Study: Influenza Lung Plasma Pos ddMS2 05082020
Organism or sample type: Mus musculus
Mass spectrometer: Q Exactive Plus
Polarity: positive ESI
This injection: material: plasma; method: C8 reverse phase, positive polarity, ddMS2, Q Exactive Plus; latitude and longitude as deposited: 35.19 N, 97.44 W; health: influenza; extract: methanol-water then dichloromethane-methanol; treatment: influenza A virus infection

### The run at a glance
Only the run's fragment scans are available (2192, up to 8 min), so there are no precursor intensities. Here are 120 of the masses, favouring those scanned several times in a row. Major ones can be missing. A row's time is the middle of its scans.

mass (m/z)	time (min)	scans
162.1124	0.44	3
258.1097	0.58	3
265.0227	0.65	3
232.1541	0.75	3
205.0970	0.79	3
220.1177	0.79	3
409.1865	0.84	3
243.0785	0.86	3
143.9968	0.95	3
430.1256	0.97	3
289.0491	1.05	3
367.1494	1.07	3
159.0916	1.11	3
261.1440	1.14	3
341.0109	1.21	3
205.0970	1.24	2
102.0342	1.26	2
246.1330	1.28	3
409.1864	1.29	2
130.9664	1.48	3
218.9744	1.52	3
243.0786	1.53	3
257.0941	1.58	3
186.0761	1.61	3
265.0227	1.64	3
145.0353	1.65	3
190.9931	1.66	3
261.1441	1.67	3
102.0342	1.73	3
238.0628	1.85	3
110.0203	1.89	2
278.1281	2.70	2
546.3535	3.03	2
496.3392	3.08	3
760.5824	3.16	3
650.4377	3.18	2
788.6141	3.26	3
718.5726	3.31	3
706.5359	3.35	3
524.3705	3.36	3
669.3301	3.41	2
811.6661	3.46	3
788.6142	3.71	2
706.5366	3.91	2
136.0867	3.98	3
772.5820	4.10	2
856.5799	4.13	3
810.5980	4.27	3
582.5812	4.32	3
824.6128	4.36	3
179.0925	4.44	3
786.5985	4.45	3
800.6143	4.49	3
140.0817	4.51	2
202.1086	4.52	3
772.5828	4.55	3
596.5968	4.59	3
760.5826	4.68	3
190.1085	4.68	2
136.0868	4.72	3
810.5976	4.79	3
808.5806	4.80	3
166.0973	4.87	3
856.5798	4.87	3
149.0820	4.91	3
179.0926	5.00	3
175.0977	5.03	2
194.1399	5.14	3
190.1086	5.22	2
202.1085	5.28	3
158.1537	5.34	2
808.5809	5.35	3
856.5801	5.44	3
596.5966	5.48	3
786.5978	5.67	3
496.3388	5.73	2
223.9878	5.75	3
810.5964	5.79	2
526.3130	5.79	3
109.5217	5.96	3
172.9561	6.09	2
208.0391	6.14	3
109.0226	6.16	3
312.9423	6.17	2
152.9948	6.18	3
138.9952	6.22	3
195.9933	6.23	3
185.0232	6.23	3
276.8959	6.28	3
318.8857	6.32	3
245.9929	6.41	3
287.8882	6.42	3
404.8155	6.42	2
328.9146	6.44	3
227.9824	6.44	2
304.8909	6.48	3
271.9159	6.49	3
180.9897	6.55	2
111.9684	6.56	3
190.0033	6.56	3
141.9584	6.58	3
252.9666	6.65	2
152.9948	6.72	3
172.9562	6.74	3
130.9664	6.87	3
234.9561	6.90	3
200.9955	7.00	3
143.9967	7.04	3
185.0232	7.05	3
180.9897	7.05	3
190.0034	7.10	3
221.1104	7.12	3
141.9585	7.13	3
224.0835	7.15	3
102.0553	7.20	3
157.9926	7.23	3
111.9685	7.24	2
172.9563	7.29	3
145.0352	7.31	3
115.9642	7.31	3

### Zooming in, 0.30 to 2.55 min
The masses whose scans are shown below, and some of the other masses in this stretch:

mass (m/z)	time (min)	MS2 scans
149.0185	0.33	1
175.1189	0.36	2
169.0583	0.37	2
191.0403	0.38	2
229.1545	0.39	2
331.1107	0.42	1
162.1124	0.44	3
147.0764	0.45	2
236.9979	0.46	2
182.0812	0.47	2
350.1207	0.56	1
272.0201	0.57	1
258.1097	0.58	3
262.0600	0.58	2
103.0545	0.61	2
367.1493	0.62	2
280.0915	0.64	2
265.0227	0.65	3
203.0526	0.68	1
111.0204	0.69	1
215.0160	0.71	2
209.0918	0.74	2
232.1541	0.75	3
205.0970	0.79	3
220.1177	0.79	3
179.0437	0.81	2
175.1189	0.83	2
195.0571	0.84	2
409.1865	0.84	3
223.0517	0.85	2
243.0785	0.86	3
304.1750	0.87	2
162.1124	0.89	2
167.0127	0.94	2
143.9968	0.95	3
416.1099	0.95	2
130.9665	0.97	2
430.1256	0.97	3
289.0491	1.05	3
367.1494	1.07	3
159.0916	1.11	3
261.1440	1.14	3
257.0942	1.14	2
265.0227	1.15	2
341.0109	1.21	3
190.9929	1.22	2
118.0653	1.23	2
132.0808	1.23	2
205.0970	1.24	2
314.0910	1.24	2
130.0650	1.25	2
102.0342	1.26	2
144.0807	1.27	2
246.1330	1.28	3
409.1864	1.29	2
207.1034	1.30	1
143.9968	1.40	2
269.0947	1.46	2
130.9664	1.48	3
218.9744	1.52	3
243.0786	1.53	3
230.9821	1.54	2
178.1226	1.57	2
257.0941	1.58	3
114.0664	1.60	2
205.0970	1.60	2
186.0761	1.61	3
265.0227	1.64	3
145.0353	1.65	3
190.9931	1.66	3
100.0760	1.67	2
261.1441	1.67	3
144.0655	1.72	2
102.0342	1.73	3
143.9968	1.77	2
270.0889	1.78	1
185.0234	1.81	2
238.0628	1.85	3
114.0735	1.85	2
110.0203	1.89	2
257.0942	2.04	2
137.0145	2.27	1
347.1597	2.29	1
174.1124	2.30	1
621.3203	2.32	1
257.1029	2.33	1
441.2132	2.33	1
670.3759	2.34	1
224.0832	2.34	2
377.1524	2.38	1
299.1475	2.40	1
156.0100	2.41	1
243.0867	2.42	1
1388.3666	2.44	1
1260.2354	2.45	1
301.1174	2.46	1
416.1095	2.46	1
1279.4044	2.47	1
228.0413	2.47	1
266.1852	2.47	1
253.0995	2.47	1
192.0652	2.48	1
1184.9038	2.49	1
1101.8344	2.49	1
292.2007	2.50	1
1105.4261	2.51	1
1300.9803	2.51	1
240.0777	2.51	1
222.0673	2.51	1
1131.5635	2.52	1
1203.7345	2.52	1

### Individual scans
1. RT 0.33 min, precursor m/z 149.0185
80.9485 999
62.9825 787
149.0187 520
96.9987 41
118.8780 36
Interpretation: Reads as inorganic or metal-containing ion.

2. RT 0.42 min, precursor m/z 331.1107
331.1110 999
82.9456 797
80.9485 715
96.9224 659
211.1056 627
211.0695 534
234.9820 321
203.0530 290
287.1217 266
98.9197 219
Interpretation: Composition C11H20N2NaO8+; not identified further. Another ion of the same compound would help confirm this.

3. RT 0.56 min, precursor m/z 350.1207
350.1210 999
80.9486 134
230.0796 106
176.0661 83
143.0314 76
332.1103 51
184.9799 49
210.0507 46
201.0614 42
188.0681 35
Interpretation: C15H21NNaO7+; most likely C15H21NO7 as [M+Na]+. No structure assigned.
Annotated peaks:
- m/z 350.1210 C15H21NNaO7+ precursor
- m/z 332.1103 C15H19NNaO6+ loss of H2O
- m/z 230.0796 C11H13NNaO3+
- m/z 188.0681 C9H11NNaO2+
- m/z 143.0314 C4H8NaO4+

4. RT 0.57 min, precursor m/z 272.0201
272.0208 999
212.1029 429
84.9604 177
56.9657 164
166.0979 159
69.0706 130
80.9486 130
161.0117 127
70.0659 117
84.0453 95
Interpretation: Small ions: 70.0659 C4H8N+, 69.0706 C5H9+. Possible markers: 70.0659 (proline immonium).

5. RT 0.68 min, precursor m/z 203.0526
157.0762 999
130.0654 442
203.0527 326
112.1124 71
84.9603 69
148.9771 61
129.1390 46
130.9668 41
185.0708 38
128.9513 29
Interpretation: Small ions: 157.0762 C10H9N2+, 130.0654 C9H8N+. Possible markers: 130.0654 (indole methylene).

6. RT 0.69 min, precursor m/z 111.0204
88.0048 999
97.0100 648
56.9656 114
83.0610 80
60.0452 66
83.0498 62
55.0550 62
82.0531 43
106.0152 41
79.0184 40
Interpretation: Unknown.

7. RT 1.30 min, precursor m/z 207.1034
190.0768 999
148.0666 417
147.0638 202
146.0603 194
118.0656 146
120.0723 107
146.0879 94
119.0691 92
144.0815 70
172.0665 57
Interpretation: Composition C11H13N2O2+; not identified further. The selected precursor is its M+2 isotope peak.

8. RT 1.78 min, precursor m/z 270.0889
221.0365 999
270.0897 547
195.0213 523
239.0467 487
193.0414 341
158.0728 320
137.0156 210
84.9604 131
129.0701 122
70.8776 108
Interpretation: Formula candidates: C12H17NO4P+, score 0.53. Assuming C12H17NO4P+: assigned ions: 239.0467 C11H12O4P+, 221.0365 C11H10O3P+, 195.0213 C9H8O3P+, 129.0701 C10H9+. Neutral losses: C2H8NO4P to 129.0701.

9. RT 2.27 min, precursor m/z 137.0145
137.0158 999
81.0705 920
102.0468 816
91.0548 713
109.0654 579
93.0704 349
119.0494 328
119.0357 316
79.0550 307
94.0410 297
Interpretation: No annotation.

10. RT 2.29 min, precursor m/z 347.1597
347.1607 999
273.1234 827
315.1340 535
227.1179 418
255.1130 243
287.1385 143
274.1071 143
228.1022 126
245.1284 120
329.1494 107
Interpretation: C18H23N2O5+; most likely C18H22N2O5 as [M+H]+. No structure assigned.
Annotated peaks:
- m/z 347.1607 C18H23N2O5+ precursor
- m/z 315.1340 C17H19N2O4+ loss of CH4O
- m/z 273.1234 C15H17N2O3+ loss of C3H6O2
- m/z 255.1130 C15H15N2O2+ loss of C3H8O3
- m/z 245.1284 C14H17N2O2+
- m/z 228.1022 C14H14NO2+
- m/z 227.1179 C14H15N2O+

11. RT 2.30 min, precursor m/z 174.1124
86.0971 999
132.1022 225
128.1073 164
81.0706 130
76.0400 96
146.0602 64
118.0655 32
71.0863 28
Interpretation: C8H16NO3+; most likely C8H15NO3 as [M+H]+. No structure assigned.
Annotated peaks:
- m/z 132.1022 C6H14NO2+ loss of C2H2O
- m/z 128.1073 C7H14NO+ loss of CH2O2
- m/z 86.0971 C5H12N+ loss of C3H4O3
- m/z 81.0706 C6H9+ loss of C2H7NO3
- m/z 76.0400 C2H6NO2+ loss of C6H10O
Candidates for C8H15NO3 [M+H]+, with the chance of each:
- N-acetyl-d-norleucine, CCCCC(NC(C)=O)C(=O)O, p=7%
- N-acetyl-l-leucine, CC(=O)NC(CC(C)C)C(=O)O, p=4%
- none of these, p=89%

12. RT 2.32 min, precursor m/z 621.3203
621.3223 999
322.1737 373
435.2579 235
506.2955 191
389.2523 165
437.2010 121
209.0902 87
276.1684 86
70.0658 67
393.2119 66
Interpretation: C27H46N6NaO9+; most likely C27H46N6O9 as [M+Na]+. No structure assigned. Class: Polypeptides.
Annotated peaks:
- m/z 621.3223 C27H46N6NaO9+ precursor
- m/z 506.2955 C23H41N5NaO6+
- m/z 209.0902 C8H14N2NaO3+
- m/z 70.0658 C4H8N+

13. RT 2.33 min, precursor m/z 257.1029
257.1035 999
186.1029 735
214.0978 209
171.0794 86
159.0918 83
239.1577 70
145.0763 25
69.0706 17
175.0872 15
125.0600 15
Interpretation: [M+H]+ of C13H12N4O2, probably Lumiflavin, Cc1cc2nc3c(O)nc(=O)nc-3n(C)c2cc1C. Class: Pteridines and derivatives.
Annotated peaks:
- m/z 257.1035 C13H13N4O2+ precursor
- m/z 214.0978 C12H12N3O+ loss of HNCO
- m/z 186.1029 C11H12N3+ loss of C2HNO2
- m/z 171.0794 C10H9N3+•
- m/z 159.0918 C10H11N2+ loss of C3H2N2O2
Candidates for C13H12N4O2 [M+H]+, with the chance of each:
- Lumiflavin, Cc1cc2nc3c(O)nc(=O)nc-3n(C)c2cc1C, p=80%
- none of these, p=20%

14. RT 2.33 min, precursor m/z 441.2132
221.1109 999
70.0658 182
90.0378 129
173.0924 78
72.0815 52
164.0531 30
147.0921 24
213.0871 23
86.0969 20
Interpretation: Composition C24H33N4S2+; not identified further. Class: Benzene and substituted derivatives.
Annotated peaks:
- m/z 221.1109 C12H17N2S+
- m/z 90.0378 C3H8NS+
- m/z 72.0815 C4H10N+
- m/z 70.0658 C4H8N+

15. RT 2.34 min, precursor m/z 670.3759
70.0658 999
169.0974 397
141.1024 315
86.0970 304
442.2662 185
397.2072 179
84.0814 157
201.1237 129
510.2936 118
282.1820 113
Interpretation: C30H52N7O10+; most likely C30H51N7O10 as [M+H]+. No structure assigned.
Annotated peaks:
- m/z 510.2936 C24H40N5O7+
- m/z 282.1820 C14H24N3O3+
- m/z 201.1237 C9H17N2O3+
- m/z 169.0974 C8H13N2O2+
- m/z 141.1024 C7H13N2O+
- m/z 86.0970 C5H12N+
- m/z 84.0814 C5H10N+
- m/z 70.0658 C4H8N+

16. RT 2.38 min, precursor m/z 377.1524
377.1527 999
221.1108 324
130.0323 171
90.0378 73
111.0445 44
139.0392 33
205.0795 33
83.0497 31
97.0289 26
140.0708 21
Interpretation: Ion formula probably C19H25N2O4S+.
Annotated peaks:
- m/z 377.1527 C19H25N2O4S+ precursor
- m/z 221.1108 C12H17N2S+
- m/z 205.0795 C11H13N2S+
- m/z 140.0708 C7H10NO2+
- m/z 139.0392 C7H7O3+
- m/z 130.0323 C5H8NOS+
- m/z 111.0445 C6H7O2+
- m/z 97.0289 C5H5O2+
- m/z 90.0378 C3H8NS+
- m/z 83.0497 C5H7O+

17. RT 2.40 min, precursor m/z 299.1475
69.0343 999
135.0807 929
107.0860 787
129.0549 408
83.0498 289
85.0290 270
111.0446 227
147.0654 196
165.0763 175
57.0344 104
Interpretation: C15H23O6+; most likely C15H22O6 as [M+H]+. No structure assigned.
Annotated peaks:
- m/z 165.0763 C6H13O5+
- m/z 147.0654 C6H11O4+
- m/z 135.0807 C9H11O+
- m/z 129.0549 C6H9O3+
- m/z 111.0446 C6H7O2+
- m/z 107.0860 C8H11+
- m/z 85.0290 C4H5O2+
- m/z 83.0498 C5H7O+
- m/z 69.0343 C4H5O+
- m/z 57.0344 C3H5O+
Candidates for C15H22O6 [M+H]+, with the chance of each:
- Cc1ccc(C2OCC(O)C(C(O)C(O)CO)O2)cc1C, p=14%
- Cc1ccc(C2OC(CO)C(O)C(C(O)CO)O2)cc1C, p=11%
- Cc1ccc(C2OCC(O)C(C(O)C(O)CO)O2)c(C)c1, p=5%
- none of these, p=70%

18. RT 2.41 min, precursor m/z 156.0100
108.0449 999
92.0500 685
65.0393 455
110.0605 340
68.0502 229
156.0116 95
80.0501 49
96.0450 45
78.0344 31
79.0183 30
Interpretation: Sulfanilic acid, Nc1ccc(S(=O)(=O)O)cc1; C6H7NO3S, [M+H-H2O]+. No standard was run. Class: Benzene and substituted derivatives.
Annotated peaks:
- m/z 156.0116 C6H6NO2S+ precursor
- m/z 108.0449 C6H6NO+ loss of OS
- m/z 96.0450 C5H6NO+ loss of COS
- m/z 92.0500 C6H6N+ (*c1ccc(N)cc1)
- m/z 80.0501 C5H6N+ loss of CO2S
- m/z 68.0502 C4H6N+ loss of C2O2S
- m/z 65.0393 C5H5+ loss of CHNO2S
Candidates for C6H7NO3S [M+H-H2O]+, with the chance of each:
- Sulfanilic acid, Nc1ccc(S(=O)(=O)O)cc1, p=99%
- none of these, p=1%

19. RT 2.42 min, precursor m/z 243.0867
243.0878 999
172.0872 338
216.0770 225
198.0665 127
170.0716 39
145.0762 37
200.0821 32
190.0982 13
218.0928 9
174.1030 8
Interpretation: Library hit: lumichrome; C12H10N4O2; [M+H]+; Cc1cc2nc3nc(O)nc(O)c3nc2cc1C. A positional isomer or stereoisomer could give the same spectrum.
Annotated peaks:
- m/z 243.0878 C12H11N4O2+ precursor
- m/z 216.0770 C11H10N3O2+ loss of HCN
- m/z 200.0821 C11H10N3O+ loss of HNCO
- m/z 198.0665 C11H8N3O+ loss of CH3NO
- m/z 172.0872 C10H10N3+ loss of C2HNO2
- m/z 170.0716 C10H8N3+ loss of C2H3NO2
- m/z 145.0762 C9H9N2+ loss of C3H2N2O2

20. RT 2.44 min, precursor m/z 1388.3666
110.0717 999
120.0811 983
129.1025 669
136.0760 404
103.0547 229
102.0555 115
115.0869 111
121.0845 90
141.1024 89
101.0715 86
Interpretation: Small ions: 120.0811 C8H10N+, 115.0869 C5H11N2O+, 110.0717 C5H8N3+, 103.0547 C8H7+, 102.0555 C4H8NO2+, 101.0715 C4H9N2O+. Possible markers: 120.0811 (phenylalanine immonium), 110.0717 (histidine immonium).

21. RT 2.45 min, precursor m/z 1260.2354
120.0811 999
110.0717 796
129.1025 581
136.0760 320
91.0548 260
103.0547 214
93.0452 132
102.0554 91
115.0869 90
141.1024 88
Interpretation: Small ions: 120.0811 C8H10N+, 115.0869 C5H11N2O+, 110.0717 C5H8N3+, 103.0547 C8H7+, 102.0554 C4H8NO2+, 93.0452 C5H5N2+, 91.0548 C7H7+. Possible markers: 120.0811 (phenylalanine immonium), 110.0717 (histidine immonium), 91.0548 (benzyl or tropylium).

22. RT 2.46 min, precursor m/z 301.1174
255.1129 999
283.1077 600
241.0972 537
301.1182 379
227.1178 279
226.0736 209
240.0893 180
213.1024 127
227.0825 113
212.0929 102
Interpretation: Composition C16H17N2O4+; not identified further.
Annotated peaks:
- m/z 301.1182 C16H17N2O4+ precursor
- m/z 283.1077 C16H15N2O3+ loss of H2O
- m/z 255.1129 C15H15N2O2+ loss of CH2O2
- m/z 241.0972 C14H13N2O2+ loss of C2H4O2
- m/z 240.0893 C14H12N2O2+•
- m/z 227.1178 C14H15N2O+ loss of C2H2O3
- m/z 227.0825 C13H11N2O2+ loss of C3H6O2
- m/z 226.0736 C13H10N2O2+•
- m/z 213.1024 C13H13N2O+ loss of C3H4O3
- m/z 212.0929 C10H14NO4+ loss of C6H3N

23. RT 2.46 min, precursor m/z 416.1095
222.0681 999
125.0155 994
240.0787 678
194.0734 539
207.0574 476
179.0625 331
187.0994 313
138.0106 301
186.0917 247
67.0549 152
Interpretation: C18H23ClNO8+; most likely C18H22ClNO8 as [M+H]+. No structure assigned. Class: Organooxygen compounds.
Annotated peaks:
- m/z 240.0787 C12H15ClNO2+
- m/z 222.0681 C12H13ClNO+
- m/z 207.0574 C12H12ClO+
- m/z 194.0734 C11H13ClN+
- m/z 187.0994 C12H13NO+•
- m/z 186.0917 C12H12NO+
- m/z 179.0625 C11H12Cl+
- m/z 138.0106 C7H5ClN+
- m/z 125.0155 C7H6Cl+
- m/z 67.0549 C5H7+
Candidates for C18H22ClNO8 [M+H]+, with the chance of each:
- O=C(O)C1OC(ONC2(c3ccccc3Cl)CCCCC2=O)C(O)C(O)C1O (in silico), p=22%
- none of these, p=78%

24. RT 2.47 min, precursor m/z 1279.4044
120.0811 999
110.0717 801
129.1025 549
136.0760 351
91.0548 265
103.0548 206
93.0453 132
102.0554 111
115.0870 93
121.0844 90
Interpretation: Small ions: 120.0811 C8H10N+, 115.0870 C5H11N2O+, 110.0717 C5H8N3+, 103.0548 C8H7+, 102.0554 C4H8NO2+, 93.0453 C5H5N2+, 91.0548 C7H7+. Possible markers: 120.0811 (phenylalanine immonium), 110.0717 (histidine immonium), 91.0548 (benzyl or tropylium).

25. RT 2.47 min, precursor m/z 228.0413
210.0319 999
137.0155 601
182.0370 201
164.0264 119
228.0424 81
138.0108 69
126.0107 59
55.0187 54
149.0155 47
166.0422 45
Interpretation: C10H11ClNO3+; most likely C10H10ClNO3 as [M+H]+. No structure assigned.
Annotated peaks:
- m/z 228.0424 C10H11ClNO3+ precursor
- m/z 210.0319 C10H9ClNO2+ loss of H2O
- m/z 182.0370 C9H9ClNO+ loss of CH2O2
- m/z 166.0422 C9H9ClN+ loss of CH2O3
- m/z 164.0264 C9H7ClN+ loss of CH2O2 + H2O
- m/z 149.0155 C9H6Cl+ loss of CH5NO3
- m/z 138.0108 C7H5ClN+ loss of C3H6O3
- m/z 137.0155 C8H6Cl+ loss of C2H5NO3
- m/z 126.0107 C6H5ClN+
- m/z 55.0187 C3H3O+
Candidates for C10H10ClNO3 [M+H]+, with the chance of each:
- 4-(4-chlorophenyl)-4-hydroxyiminobutanoic acid, O=C(O)CCC(=NO)c1ccc(Cl)cc1, p=30%
- 4-(4-chloroanilino)-4-oxobutanoic acid, O=C(O)CCC(=O)Nc1ccc(Cl)cc1, p=4%
- none of these, p=66%

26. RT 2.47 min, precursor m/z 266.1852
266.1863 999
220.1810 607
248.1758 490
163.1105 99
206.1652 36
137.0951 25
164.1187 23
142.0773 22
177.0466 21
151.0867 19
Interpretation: C14H24N3O2+; most likely C14H23N3O2 as [M+H]+. No structure assigned.
Annotated peaks:
- m/z 266.1863 C14H24N3O2+ precursor
- m/z 248.1758 C14H22N3O+ loss of H2O
- m/z 220.1810 C13H22N3+ loss of CH2O2
- m/z 206.1652 C12H20N3+ loss of C2H4O2
- m/z 163.1105 C9H13N3+•

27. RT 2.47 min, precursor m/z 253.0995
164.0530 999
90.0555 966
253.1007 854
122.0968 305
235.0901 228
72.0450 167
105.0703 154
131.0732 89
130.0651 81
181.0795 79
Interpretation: C12H17N2O2S+; most likely C12H16N2O2S as [M+H]+. No structure assigned.
Annotated peaks:
- m/z 253.1007 C12H17N2O2S+ precursor
- m/z 235.0901 C12H15N2OS+ loss of H2O
- m/z 181.0795 C9H13N2S+ loss of C3H4O2
- m/z 164.0530 C9H10NS+ loss of C3H7NO2
- m/z 130.0651 C9H8N+
- m/z 122.0968 C8H12N+
- m/z 105.0703 C8H9+
- m/z 90.0555 C3H8NO2+
- m/z 72.0450 C3H6NO+
Candidates for C12H16N2O2S [M+H]+, with the chance of each:
- 3-[(2,6-dimethylphenyl)carbamothioylamino]propanoic acid, Cc1cccc(C)c1NC(=S)NCCC(=O)O (in silico), p=17%
- none of these, p=83%

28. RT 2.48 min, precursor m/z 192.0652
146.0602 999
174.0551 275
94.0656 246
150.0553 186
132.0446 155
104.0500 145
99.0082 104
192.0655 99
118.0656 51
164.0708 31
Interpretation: C10H10NO3+; most likely C10H9NO3 as [M+H]+. No structure assigned.
Annotated peaks:
- m/z 192.0655 C10H10NO3+ precursor
- m/z 174.0551 C10H8NO2+ loss of H2O
- m/z 150.0553 C8H8NO2+ loss of C2H2O
- m/z 146.0602 C9H8NO+ loss of CH2O2
- m/z 132.0446 C8H6NO+ loss of C2H4O2
- m/z 118.0656 C8H8N+ loss of C2H2O3
- m/z 104.0500 C7H6N+ loss of C3H4O3
- m/z 99.0082 C4H3O3+ loss of C6H7N
- m/z 94.0656 C6H8N+ loss of C4H2O3

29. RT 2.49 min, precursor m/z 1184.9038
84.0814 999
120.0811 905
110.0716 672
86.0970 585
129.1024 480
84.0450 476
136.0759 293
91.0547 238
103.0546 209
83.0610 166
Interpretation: Small ions: 120.0811 C8H10N+, 110.0716 C5H8N3+, 103.0546 C8H7+, 91.0547 C7H7+, 86.0970 C5H12N+, 84.0814 C5H10N+, 84.0450 C4H6NO+, 83.0610 C4H7N2+. Possible markers: 120.0811 (phenylalanine immonium), 110.0716 (histidine immonium), 91.0547 (benzyl or tropylium).

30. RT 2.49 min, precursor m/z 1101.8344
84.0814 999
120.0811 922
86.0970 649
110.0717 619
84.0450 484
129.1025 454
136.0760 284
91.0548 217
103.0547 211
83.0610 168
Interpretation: Small ions: 120.0811 C8H10N+, 110.0717 C5H8N3+, 103.0547 C8H7+, 91.0548 C7H7+, 86.0970 C5H12N+, 84.0814 C5H10N+, 84.0450 C4H6NO+, 83.0610 C4H7N2+. Possible markers: 120.0811 (phenylalanine immonium), 110.0717 (histidine immonium), 91.0548 (benzyl or tropylium).

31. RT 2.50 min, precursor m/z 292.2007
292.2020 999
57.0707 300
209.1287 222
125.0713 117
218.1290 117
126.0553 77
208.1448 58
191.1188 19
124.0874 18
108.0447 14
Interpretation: C16H26N3O2+; most likely C16H25N3O2 as [M+H]+. No structure assigned.
Annotated peaks:
- m/z 292.2020 C16H26N3O2+ precursor
- m/z 218.1290 C12H16N3O+ loss of C4H10O
- m/z 209.1287 C11H17N2O2+ loss of C5H9N
- m/z 208.1448 C11H18N3O+ loss of C5H8O
- m/z 191.1188 C11H15N2O+
- m/z 126.0553 C6H8NO2+
- m/z 125.0713 C6H9N2O+
- m/z 124.0874 C6H10N3+
- m/z 108.0447 C6H6NO+
- m/z 57.0707 C4H9+

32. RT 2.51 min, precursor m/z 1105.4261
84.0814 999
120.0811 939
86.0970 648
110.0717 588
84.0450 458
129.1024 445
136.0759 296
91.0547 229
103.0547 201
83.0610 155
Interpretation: Small ions: 120.0811 C8H10N+, 110.0717 C5H8N3+, 103.0547 C8H7+, 91.0547 C7H7+, 86.0970 C5H12N+, 84.0814 C5H10N+, 84.0450 C4H6NO+, 83.0610 C4H7N2+. Possible markers: 120.0811 (phenylalanine immonium), 110.0717 (histidine immonium), 91.0547 (benzyl or tropylium).

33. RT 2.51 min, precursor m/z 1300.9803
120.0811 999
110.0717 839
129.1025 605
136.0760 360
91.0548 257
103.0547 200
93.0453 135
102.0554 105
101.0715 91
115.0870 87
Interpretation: Small ions: 120.0811 C8H10N+, 115.0870 C5H11N2O+, 110.0717 C5H8N3+, 103.0547 C8H7+, 102.0554 C4H8NO2+, 101.0715 C4H9N2O+, 93.0453 C5H5N2+, 91.0548 C7H7+. Possible markers: 120.0811 (phenylalanine immonium), 110.0717 (histidine immonium), 91.0548 (benzyl or tropylium).

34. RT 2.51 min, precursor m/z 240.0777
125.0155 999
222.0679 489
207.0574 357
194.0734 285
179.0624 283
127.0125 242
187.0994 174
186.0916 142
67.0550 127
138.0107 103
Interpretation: Composition C12H15ClNO2+; not identified further. Class: Benzene and substituted derivatives.
Annotated peaks:
- m/z 222.0679 C12H13ClNO+ loss of H2O
- m/z 194.0734 C11H13ClN+ loss of CH2O2
- m/z 187.0994 C12H13NO+•
- m/z 186.0916 C12H12NO+
- m/z 179.0624 C11H12Cl+ loss of CH3NO2
- m/z 138.0107 C7H5ClN+
- m/z 125.0155 C7H6Cl+
- m/z 67.0550 C5H7+

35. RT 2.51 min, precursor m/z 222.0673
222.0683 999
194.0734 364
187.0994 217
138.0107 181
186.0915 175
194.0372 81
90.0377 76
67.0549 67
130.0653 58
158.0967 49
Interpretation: Composition C12H13ClNO+; not identified further.
Annotated peaks:
- m/z 222.0683 C12H13ClNO+ precursor
- m/z 194.0734 C11H13ClN+ loss of CO
- m/z 194.0372 C10H9ClNO+ loss of C2H4
- m/z 187.0994 C12H13NO+•
- m/z 186.0915 C12H12NO+ loss of HCl
- m/z 158.0967 C11H12N+ loss of CHClO
- m/z 138.0107 C7H5ClN+ loss of C5H8O
- m/z 130.0653 C9H8N+ loss of C3H5ClO
- m/z 67.0549 C5H7+

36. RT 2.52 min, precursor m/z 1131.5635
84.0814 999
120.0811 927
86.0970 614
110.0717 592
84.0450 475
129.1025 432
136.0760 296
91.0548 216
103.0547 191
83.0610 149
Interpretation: Ion formula probably C63H75N10O10+.
Annotated peaks:
- m/z 136.0760 C8H10NO+
- m/z 129.1025 C6H13N2O+
- m/z 120.0811 C8H10N+
- m/z 110.0717 C5H8N3+
- m/z 103.0547 C8H7+
- m/z 91.0548 C7H7+
- m/z 86.0970 C5H12N+
- m/z 84.0814 C5H10N+
- m/z 84.0450 C4H6NO+
- m/z 83.0610 C4H7N2+

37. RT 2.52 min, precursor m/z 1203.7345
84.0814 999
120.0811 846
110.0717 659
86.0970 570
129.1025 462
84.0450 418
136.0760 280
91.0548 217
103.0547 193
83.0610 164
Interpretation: Small ions: 120.0811 C8H10N+, 110.0717 C5H8N3+, 103.0547 C8H7+, 91.0548 C7H7+, 86.0970 C5H12N+, 84.0814 C5H10N+, 84.0450 C4H6NO+, 83.0610 C4H7N2+. Possible markers: 120.0811 (phenylalanine immonium), 110.0717 (histidine immonium), 91.0548 (benzyl or tropylium).

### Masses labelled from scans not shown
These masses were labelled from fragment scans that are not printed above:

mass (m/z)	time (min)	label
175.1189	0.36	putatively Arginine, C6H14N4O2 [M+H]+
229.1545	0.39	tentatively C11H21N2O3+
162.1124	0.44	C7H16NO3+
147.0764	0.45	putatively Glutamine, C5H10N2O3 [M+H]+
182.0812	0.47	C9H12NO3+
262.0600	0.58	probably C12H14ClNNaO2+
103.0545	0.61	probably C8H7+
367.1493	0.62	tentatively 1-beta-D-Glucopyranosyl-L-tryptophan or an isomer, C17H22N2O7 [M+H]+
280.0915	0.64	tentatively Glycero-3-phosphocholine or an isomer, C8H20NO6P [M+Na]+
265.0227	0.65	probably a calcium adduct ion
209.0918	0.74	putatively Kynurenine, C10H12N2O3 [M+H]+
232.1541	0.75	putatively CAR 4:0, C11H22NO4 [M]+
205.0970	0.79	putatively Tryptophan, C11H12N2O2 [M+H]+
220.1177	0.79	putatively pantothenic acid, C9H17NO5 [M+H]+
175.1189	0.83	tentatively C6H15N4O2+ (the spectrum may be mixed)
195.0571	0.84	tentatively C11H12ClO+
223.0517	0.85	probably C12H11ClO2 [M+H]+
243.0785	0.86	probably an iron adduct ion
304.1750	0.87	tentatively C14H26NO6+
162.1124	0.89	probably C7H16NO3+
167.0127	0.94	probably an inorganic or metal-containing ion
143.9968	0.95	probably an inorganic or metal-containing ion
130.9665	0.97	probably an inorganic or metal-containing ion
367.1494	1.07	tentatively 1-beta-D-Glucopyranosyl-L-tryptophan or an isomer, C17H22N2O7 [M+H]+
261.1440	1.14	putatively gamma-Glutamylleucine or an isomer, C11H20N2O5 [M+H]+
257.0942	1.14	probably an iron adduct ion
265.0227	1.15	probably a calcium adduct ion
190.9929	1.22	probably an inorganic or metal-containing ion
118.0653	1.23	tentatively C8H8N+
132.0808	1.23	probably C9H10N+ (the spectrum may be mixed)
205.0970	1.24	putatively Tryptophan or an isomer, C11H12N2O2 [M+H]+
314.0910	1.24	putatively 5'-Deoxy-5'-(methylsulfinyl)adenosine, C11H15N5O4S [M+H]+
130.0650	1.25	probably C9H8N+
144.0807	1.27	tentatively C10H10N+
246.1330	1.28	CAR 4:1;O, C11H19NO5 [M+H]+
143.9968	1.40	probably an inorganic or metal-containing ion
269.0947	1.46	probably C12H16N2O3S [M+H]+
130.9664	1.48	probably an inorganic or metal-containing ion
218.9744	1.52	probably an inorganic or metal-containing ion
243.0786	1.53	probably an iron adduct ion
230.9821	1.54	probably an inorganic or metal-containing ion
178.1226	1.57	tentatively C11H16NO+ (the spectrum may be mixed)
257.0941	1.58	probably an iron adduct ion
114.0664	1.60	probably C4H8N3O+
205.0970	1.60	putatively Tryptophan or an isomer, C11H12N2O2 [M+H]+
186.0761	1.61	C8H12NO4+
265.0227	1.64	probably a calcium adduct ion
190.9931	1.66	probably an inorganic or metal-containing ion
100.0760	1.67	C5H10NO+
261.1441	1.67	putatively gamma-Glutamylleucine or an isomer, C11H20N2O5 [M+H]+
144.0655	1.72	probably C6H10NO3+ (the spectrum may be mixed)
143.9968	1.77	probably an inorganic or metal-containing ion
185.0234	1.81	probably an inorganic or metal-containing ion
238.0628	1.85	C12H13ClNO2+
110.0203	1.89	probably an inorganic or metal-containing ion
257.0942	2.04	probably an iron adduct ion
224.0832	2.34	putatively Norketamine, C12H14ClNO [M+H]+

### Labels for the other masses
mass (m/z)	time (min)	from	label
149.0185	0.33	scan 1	probably an inorganic or metal-containing ion
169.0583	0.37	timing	probably [M+Na]+ of the molecule that gives 147.0764 (putatively Glutamine)
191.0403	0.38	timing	probably [M+2Na-H]+ of the molecule that gives 147.0764 (putatively Glutamine)
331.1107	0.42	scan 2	probably C11H20N2NaO8+
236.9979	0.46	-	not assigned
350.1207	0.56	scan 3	probably C15H21NO7 [M+Na]+
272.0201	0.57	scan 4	not assigned
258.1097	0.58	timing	probably [M+H]+ of the molecule that gives 280.0915 (tentatively Glycero-3-phosphocholine or an isomer)
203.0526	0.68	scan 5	not assigned
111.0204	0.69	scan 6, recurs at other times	not assigned (perhaps background, or a peak's tail)
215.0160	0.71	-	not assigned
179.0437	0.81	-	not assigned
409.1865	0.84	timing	probably [2M+H]+ of the molecule that gives 205.0970 (putatively Tryptophan)
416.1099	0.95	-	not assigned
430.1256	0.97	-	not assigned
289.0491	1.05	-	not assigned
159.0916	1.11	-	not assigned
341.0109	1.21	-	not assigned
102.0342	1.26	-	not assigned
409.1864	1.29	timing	probably [2M+H]+ of the molecule that gives 205.0970 (putatively Tryptophan or an isomer)
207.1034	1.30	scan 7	perhaps an isotope peak of C11H13N2O2+
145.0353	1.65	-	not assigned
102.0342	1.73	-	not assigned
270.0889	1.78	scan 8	not assigned
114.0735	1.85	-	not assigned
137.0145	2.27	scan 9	not assigned
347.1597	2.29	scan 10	probably C18H22N2O5 [M+H]+
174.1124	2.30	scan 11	probably C8H15NO3 [M+H]+
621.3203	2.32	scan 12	probably C27H46N6O9 [M+Na]+
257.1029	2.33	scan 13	likely Lumiflavin, C13H12N4O2 [M+H]+
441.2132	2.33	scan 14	C24H33N4S2+
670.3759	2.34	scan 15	probably C30H51N7O10 [M+H]+
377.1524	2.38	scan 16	tentatively C19H25N2O4S+
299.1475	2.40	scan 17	probably C15H22O6 [M+H]+
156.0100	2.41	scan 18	Sulfanilic acid, C6H7NO3S [M+H-H2O]+, usually a lab contaminant
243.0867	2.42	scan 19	putatively lumichrome, C12H10N4O2 [M+H]+
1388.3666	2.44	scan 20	not assigned
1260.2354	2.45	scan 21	not assigned
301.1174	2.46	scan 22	C16H17N2O4+
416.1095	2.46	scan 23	probably C18H22ClNO8 [M+H]+
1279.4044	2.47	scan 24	not assigned
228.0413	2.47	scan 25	probably C10H10ClNO3 [M+H]+
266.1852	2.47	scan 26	probably C14H23N3O2 [M+H]+
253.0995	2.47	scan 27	probably C12H16N2O2S [M+H]+
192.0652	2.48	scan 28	probably C10H9NO3 [M+H]+
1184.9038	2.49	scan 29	not assigned
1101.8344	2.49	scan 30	not assigned
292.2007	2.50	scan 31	probably C16H25N3O2 [M+H]+
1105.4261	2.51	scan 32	not assigned
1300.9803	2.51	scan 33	not assigned
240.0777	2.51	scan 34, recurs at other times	C12H15ClNO2+ (perhaps background, or a peak's tail)
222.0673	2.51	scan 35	C12H13ClNO+
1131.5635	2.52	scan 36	tentatively C63H75N10O10+
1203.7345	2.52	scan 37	not assigned

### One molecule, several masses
- At 0.45 min, 3 masses probably come from one molecule, putatively Glutamine (C5H10N2O3): 147.0764 [M+H]+, 169.0583 [M+Na]+ and 191.0403 [M+2Na-H]+.
- At 0.64 min, 2 masses probably come from one molecule, tentatively Glycero-3-phosphocholine or an isomer (C8H20NO6P): 280.0915 [M+Na]+ and 258.1097 [M+H]+.
- At 0.79 min, 2 masses probably come from one molecule, putatively Tryptophan (C11H12N2O2): 205.0970 [M+H]+ and 409.1865 [2M+H]+.
- At 1.24 min, 2 masses probably come from one molecule, putatively Tryptophan or an isomer (C11H12N2O2): 205.0970 [M+H]+ and 409.1864 [2M+H]+.